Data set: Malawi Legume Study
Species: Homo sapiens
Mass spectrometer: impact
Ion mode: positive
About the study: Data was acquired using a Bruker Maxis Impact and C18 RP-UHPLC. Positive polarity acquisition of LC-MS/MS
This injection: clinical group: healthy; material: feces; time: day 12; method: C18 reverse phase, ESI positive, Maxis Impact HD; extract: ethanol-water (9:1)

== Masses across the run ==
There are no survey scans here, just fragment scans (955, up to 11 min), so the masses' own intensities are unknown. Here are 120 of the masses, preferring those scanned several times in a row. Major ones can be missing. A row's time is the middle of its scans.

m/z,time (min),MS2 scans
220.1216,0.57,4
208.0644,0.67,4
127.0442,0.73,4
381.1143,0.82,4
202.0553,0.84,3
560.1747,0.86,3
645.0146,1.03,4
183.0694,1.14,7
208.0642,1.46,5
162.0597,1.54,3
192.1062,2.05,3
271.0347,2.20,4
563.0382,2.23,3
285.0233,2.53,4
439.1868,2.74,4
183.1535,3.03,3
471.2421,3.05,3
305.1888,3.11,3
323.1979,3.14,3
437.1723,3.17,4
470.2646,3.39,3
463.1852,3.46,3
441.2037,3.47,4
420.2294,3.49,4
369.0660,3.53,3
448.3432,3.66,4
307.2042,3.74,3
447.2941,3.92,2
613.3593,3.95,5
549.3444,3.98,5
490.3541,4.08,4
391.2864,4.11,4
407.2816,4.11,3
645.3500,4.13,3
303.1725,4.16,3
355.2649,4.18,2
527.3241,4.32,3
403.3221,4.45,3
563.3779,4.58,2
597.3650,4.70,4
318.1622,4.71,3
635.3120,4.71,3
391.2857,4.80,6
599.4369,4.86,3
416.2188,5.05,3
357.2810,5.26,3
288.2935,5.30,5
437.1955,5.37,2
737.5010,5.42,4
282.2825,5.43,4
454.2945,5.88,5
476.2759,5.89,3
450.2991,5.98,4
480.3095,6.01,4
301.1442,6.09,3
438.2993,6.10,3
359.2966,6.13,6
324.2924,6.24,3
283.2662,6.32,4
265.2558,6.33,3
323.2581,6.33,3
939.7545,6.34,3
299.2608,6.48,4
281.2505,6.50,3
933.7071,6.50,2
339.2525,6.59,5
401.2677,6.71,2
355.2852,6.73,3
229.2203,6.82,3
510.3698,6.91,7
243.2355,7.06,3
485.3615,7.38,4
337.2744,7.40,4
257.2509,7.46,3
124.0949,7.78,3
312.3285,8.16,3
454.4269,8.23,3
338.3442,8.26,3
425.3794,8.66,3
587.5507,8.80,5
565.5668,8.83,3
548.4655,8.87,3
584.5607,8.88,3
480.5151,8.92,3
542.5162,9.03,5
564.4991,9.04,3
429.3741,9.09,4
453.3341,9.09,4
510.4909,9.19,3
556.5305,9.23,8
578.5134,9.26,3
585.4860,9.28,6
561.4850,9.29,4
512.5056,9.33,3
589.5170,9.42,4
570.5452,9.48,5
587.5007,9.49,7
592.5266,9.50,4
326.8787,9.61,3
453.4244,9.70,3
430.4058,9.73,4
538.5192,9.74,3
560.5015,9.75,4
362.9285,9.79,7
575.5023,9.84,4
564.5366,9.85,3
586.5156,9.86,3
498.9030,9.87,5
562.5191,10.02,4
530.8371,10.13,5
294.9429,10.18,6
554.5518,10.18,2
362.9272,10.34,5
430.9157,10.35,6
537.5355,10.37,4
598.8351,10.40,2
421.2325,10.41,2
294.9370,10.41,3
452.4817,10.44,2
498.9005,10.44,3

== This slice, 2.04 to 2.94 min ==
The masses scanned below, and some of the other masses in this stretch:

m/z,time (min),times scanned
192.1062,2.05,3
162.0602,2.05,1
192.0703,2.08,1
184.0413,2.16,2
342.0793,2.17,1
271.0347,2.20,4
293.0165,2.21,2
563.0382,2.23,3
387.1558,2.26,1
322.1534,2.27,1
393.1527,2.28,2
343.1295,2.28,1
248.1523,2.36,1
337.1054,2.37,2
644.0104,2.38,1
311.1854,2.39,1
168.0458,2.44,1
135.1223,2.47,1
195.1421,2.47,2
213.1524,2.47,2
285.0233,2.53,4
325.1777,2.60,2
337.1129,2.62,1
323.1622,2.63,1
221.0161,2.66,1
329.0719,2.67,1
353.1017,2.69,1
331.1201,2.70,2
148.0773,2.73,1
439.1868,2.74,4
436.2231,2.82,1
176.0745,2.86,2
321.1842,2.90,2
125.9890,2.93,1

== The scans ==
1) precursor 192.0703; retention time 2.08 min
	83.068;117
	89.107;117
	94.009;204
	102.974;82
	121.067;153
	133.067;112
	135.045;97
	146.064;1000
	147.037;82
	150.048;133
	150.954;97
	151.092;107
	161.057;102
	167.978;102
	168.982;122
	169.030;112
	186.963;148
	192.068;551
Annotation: C7H14NO3S+; most likely C7H13NO3S as [M+H]+. No structure assigned. Confidence 0.91. Likely class: Carboxylic acids and derivatives. This scan alone may not settle the call.
Chance of each structure for C7H13NO3S [M+H]+:
- N-acetyl-dl-methionine, CSCCC(NC(C)=O)C(=O)O (0.47)
- CC(=O)CNC(CCS)C(=O)O (0.04)
- none of these (0.49)
Peaks:
- 133.067 C6H13OS+ loss of CHNO2
- 146.064 C6H12NOS+ loss of CH2O2
- 192.068 precursor

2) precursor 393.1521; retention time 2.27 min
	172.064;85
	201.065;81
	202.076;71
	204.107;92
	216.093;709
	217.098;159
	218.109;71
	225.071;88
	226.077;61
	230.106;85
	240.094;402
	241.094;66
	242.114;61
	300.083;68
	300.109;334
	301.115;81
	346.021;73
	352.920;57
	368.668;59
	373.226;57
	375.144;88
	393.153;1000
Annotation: Ion formula probably C16H21N6O6+. This scan alone may not settle the call. Confidence 0.71.
Chance of each structure for C16H20N6O6 [M+H]+:
- COC(=O)NC(C(=O)OC)C(O)Cc1c(C)nc2n(C)c3nc[nH]c3c(=O)n12 (0.25)
- none of these (0.75)
Peaks:
- 240.094 C5H14N5O6+
- 242.114 C10H16N3O4+
- 300.109 C14H14N5O3+ loss of C2H7NO3
- 375.144 C16H19N6O5+ loss of H2O
- 393.153 precursor

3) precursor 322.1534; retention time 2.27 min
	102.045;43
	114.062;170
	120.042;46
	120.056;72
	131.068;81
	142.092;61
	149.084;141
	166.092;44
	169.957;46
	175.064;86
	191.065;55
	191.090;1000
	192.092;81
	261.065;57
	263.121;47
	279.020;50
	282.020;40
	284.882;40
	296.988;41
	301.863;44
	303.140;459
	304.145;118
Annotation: Ion formula probably C19H20N3O2+. This scan alone may not settle the call. Much of the strong signal is not assigned to this ion.

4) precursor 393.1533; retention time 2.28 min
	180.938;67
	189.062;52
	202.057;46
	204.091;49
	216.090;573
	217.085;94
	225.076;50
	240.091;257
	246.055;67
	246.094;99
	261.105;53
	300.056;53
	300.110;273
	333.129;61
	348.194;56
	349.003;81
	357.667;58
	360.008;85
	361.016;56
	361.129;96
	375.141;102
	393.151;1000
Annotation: Ion formula probably C16H21N6O6+. This scan alone may not settle the call. Confidence 0.72.
Chance of each structure for C16H20N6O6 [M+H]+:
- COC(=O)NC(C(=O)OC)C(O)Cc1c(C)nc2n(C)c3nc[nH]c3c(=O)n12 (0.25)
- none of these (0.75)
Peaks:
- 189.062 C5H9N4O4+
- 202.057 C5H8N5O4+
- 300.110 C14H14N5O3+ loss of C2H7NO3
- 333.129 C14H17N6O4+ loss of C2H4O2
- 375.141 C16H19N6O5+ loss of H2O
- 393.151 precursor

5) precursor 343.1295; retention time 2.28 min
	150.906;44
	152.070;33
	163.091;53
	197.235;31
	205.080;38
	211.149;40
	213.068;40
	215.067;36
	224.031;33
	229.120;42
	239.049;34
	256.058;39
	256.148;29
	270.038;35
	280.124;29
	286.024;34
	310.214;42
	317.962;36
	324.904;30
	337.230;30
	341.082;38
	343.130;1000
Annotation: Ion formula probably C18H19N2O5+. This scan alone may not settle the call.

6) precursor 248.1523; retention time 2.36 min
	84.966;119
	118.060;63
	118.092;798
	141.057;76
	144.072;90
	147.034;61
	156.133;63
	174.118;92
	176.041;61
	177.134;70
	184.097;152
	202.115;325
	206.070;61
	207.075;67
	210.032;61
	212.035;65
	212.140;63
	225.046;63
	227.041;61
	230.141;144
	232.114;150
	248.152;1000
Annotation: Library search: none. Formula: undetermined. Neutral losses: H2O to 230.141.

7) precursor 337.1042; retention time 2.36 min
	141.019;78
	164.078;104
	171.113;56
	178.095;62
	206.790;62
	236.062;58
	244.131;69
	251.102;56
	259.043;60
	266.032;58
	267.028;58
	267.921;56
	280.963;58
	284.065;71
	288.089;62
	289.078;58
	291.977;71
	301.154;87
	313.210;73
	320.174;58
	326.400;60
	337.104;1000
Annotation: Ion formula probably C18H18NaO5+. This ion alone may not settle the call.

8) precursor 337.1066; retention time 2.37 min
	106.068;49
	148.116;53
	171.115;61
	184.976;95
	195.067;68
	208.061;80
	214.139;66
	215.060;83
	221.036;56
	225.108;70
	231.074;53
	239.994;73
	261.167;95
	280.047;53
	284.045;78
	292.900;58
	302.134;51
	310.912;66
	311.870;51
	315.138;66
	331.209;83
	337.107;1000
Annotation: Ion formula probably C18H18NaO5+. This ion alone may not settle the call.

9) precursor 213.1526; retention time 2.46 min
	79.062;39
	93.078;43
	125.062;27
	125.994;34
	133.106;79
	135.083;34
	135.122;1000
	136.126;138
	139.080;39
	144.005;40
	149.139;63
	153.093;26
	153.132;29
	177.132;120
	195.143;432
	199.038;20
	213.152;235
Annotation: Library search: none. Formula: undetermined. Neutral losses: H2O to 195.143, 2 H2O to 177.132.

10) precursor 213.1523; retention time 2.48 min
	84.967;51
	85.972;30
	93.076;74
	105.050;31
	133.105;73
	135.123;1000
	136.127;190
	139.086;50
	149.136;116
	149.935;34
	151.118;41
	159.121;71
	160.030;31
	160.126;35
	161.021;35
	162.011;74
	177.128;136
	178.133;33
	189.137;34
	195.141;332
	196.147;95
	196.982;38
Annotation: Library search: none. Formula: undetermined. Neutral losses: H2O to 195.141, CH2O2 + H2O to 149.136.

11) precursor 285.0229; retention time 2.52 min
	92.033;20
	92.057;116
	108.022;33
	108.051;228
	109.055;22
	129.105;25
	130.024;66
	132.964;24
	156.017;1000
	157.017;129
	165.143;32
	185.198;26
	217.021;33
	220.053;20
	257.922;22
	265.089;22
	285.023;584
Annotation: Ion formula probably C10H10ClN4O2S+. Much of the strong signal is not assigned to this ion.

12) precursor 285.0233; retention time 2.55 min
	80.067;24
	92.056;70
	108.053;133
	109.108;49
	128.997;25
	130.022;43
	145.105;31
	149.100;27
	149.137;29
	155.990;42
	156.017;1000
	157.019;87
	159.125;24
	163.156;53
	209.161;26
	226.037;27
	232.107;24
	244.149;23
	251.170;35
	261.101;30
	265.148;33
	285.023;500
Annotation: The ion is C10H10ClN4O2S+. This scan alone may not settle the call. Much of the strong signal is not assigned to this ion.

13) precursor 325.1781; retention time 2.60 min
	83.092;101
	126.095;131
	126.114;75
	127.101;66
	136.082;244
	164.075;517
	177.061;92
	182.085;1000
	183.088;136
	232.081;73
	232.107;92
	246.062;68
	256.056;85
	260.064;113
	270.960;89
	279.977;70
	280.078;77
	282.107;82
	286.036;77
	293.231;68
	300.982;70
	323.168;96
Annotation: Ion formula probably C16H25N2O5+. This scan alone may not settle the call. Much of the strong signal is not assigned to this ion.

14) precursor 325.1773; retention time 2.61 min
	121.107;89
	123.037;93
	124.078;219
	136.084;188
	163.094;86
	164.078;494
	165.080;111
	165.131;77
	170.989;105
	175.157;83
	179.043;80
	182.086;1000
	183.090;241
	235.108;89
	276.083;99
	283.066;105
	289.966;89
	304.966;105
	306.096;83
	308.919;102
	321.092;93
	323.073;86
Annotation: Ion formula probably C16H25N2O5+. This scan alone may not settle the call. Much of the strong signal is not assigned to this ion.

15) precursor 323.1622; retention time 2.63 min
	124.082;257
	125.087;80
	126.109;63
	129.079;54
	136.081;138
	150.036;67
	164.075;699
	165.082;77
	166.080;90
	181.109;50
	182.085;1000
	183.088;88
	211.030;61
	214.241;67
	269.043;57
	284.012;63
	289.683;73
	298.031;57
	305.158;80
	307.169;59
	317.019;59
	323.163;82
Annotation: Ion formula probably C16H23N2O5+. This scan alone may not settle the call. Much of the strong signal is not assigned to this ion.

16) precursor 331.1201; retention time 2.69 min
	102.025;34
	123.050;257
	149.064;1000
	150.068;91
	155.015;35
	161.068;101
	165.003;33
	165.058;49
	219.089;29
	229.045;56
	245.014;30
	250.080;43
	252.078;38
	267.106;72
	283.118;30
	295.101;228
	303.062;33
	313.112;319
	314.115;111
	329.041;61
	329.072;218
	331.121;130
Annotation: Ion formula probably C18H19O6+. This ion alone may not settle the call. Much of the strong signal is not assigned to this ion.

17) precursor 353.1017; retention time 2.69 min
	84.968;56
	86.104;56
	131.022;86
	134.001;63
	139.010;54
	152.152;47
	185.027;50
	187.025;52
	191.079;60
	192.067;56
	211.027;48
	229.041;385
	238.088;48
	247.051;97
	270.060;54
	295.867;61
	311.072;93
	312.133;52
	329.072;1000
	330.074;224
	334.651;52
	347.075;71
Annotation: Ion formula probably C18H18NaO6+. This ion alone may not settle the call. Much of the strong signal is not assigned to this ion.

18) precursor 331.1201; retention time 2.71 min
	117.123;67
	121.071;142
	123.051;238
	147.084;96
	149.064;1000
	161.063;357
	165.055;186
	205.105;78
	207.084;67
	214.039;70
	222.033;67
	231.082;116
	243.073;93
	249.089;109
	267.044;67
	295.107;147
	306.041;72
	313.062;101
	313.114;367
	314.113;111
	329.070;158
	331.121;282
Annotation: Ion formula probably C18H19O6+. This scan alone may not settle the call. Much of the strong signal is not assigned to this ion.

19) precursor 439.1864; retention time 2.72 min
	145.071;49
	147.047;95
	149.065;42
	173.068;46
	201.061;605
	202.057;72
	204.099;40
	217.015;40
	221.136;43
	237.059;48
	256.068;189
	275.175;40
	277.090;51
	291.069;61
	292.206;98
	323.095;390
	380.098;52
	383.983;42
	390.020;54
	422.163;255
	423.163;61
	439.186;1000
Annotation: Ion formula probably C24H27N2O6+. This scan alone may not settle the call. Confidence 0.72.
Peaks:
- 275.175 C16H23N2O2+
- 292.206 C21H26N+
- 422.163 C24H24NO6+ loss of NH3
- 439.186 precursor

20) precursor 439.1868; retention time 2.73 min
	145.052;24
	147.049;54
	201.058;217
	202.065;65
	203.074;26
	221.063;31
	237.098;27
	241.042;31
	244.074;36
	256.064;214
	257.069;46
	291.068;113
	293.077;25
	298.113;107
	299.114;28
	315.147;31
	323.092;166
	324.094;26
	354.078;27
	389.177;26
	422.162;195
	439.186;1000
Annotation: The ion is C24H27N2O6+. This scan alone may not settle the call. Confidence 0.93.
Peaks:
- 202.065 C15H8N+
- 244.074 C17H10NO+
- 293.077 C13H13N2O6+
- 323.092 C19H15O5+
- 422.162 C24H24NO6+ loss of NH3
- 439.186 precursor

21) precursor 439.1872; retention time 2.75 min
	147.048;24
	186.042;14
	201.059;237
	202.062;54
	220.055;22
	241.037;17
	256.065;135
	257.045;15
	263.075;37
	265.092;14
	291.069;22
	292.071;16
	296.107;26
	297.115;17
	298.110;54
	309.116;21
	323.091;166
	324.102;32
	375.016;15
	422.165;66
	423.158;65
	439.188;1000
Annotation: C24H27N2O6+; most likely C24H26N2O6 as [M+H]+. No structure assigned.

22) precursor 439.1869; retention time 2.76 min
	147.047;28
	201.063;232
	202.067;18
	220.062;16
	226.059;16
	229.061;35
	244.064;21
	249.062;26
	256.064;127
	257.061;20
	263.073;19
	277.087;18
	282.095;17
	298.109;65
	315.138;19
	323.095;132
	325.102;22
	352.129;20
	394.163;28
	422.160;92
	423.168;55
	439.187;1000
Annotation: The ion is C24H27N2O6+. This scan alone may not settle the call. Confidence 0.93.
Peaks:
- 220.062 C11H10NO4+
- 229.061 C12H9N2O3+
- 277.087 C18H13O3+
- 298.109 C17H16NO4+
- 315.138 C22H19O2+
- 394.163 C23H24NO5+ loss of CH3NO
- 422.160 C24H24NO6+ loss of NH3
- 439.187 precursor

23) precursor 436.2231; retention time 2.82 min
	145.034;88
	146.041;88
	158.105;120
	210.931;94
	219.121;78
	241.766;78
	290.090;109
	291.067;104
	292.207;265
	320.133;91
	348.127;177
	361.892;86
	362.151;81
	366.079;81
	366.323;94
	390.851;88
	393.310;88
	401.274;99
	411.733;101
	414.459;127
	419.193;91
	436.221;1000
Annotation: The ion is C25H30N3O4+. This scan alone may not settle the call.

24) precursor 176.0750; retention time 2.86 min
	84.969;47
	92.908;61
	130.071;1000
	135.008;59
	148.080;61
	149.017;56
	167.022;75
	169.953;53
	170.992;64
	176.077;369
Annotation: Ion formula probably C7H14NO2S+. This scan alone may not settle the call.

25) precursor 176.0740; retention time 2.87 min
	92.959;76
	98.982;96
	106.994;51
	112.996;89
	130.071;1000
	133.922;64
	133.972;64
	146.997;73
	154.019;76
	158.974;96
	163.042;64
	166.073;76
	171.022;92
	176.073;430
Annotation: Ion formula probably C7H14NO2S+. This scan alone may not settle the call.

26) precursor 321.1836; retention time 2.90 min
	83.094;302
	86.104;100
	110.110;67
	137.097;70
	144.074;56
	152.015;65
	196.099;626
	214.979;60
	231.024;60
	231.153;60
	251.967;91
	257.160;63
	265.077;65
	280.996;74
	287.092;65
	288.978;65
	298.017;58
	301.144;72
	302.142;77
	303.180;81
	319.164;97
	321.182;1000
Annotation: Ion formula probably C17H25N2O4+. This scan alone may not settle the call.

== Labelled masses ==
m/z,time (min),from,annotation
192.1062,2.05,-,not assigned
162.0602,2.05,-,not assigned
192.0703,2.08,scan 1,probably C7H13NO3S [M+H]+
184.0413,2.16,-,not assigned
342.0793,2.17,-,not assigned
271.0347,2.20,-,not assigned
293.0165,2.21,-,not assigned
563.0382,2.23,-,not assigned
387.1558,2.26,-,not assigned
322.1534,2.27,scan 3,tentatively C19H20N3O2+ (the spectrum may be mixed)
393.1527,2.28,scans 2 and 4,tentatively C16H21N6O6+
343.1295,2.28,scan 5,tentatively C18H19N2O5+
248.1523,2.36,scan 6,not assigned
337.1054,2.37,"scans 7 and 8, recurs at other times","tentatively C18H18NaO5+ (perhaps background, or a peak's tail)"
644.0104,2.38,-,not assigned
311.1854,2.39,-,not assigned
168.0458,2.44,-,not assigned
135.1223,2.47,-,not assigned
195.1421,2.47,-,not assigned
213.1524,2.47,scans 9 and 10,not assigned
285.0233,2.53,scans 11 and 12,tentatively C10H10ClN4O2S+ (the spectrum may be mixed)
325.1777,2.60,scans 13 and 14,tentatively C16H25N2O5+ (the spectrum may be mixed)
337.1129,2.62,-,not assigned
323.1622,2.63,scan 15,tentatively C16H23N2O5+ (the spectrum may be mixed)
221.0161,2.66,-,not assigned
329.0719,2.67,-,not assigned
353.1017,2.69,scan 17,tentatively C18H18NaO6+ (the spectrum may be mixed)
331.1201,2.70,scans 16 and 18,tentatively C18H19O6+ (the spectrum may be mixed)
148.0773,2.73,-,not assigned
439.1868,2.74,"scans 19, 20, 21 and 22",probably C24H26N2O6 [M+H]+
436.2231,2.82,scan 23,probably C25H30N3O4+
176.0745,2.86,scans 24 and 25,tentatively C7H14NO2S+
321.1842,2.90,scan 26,tentatively C17H25N2O4+
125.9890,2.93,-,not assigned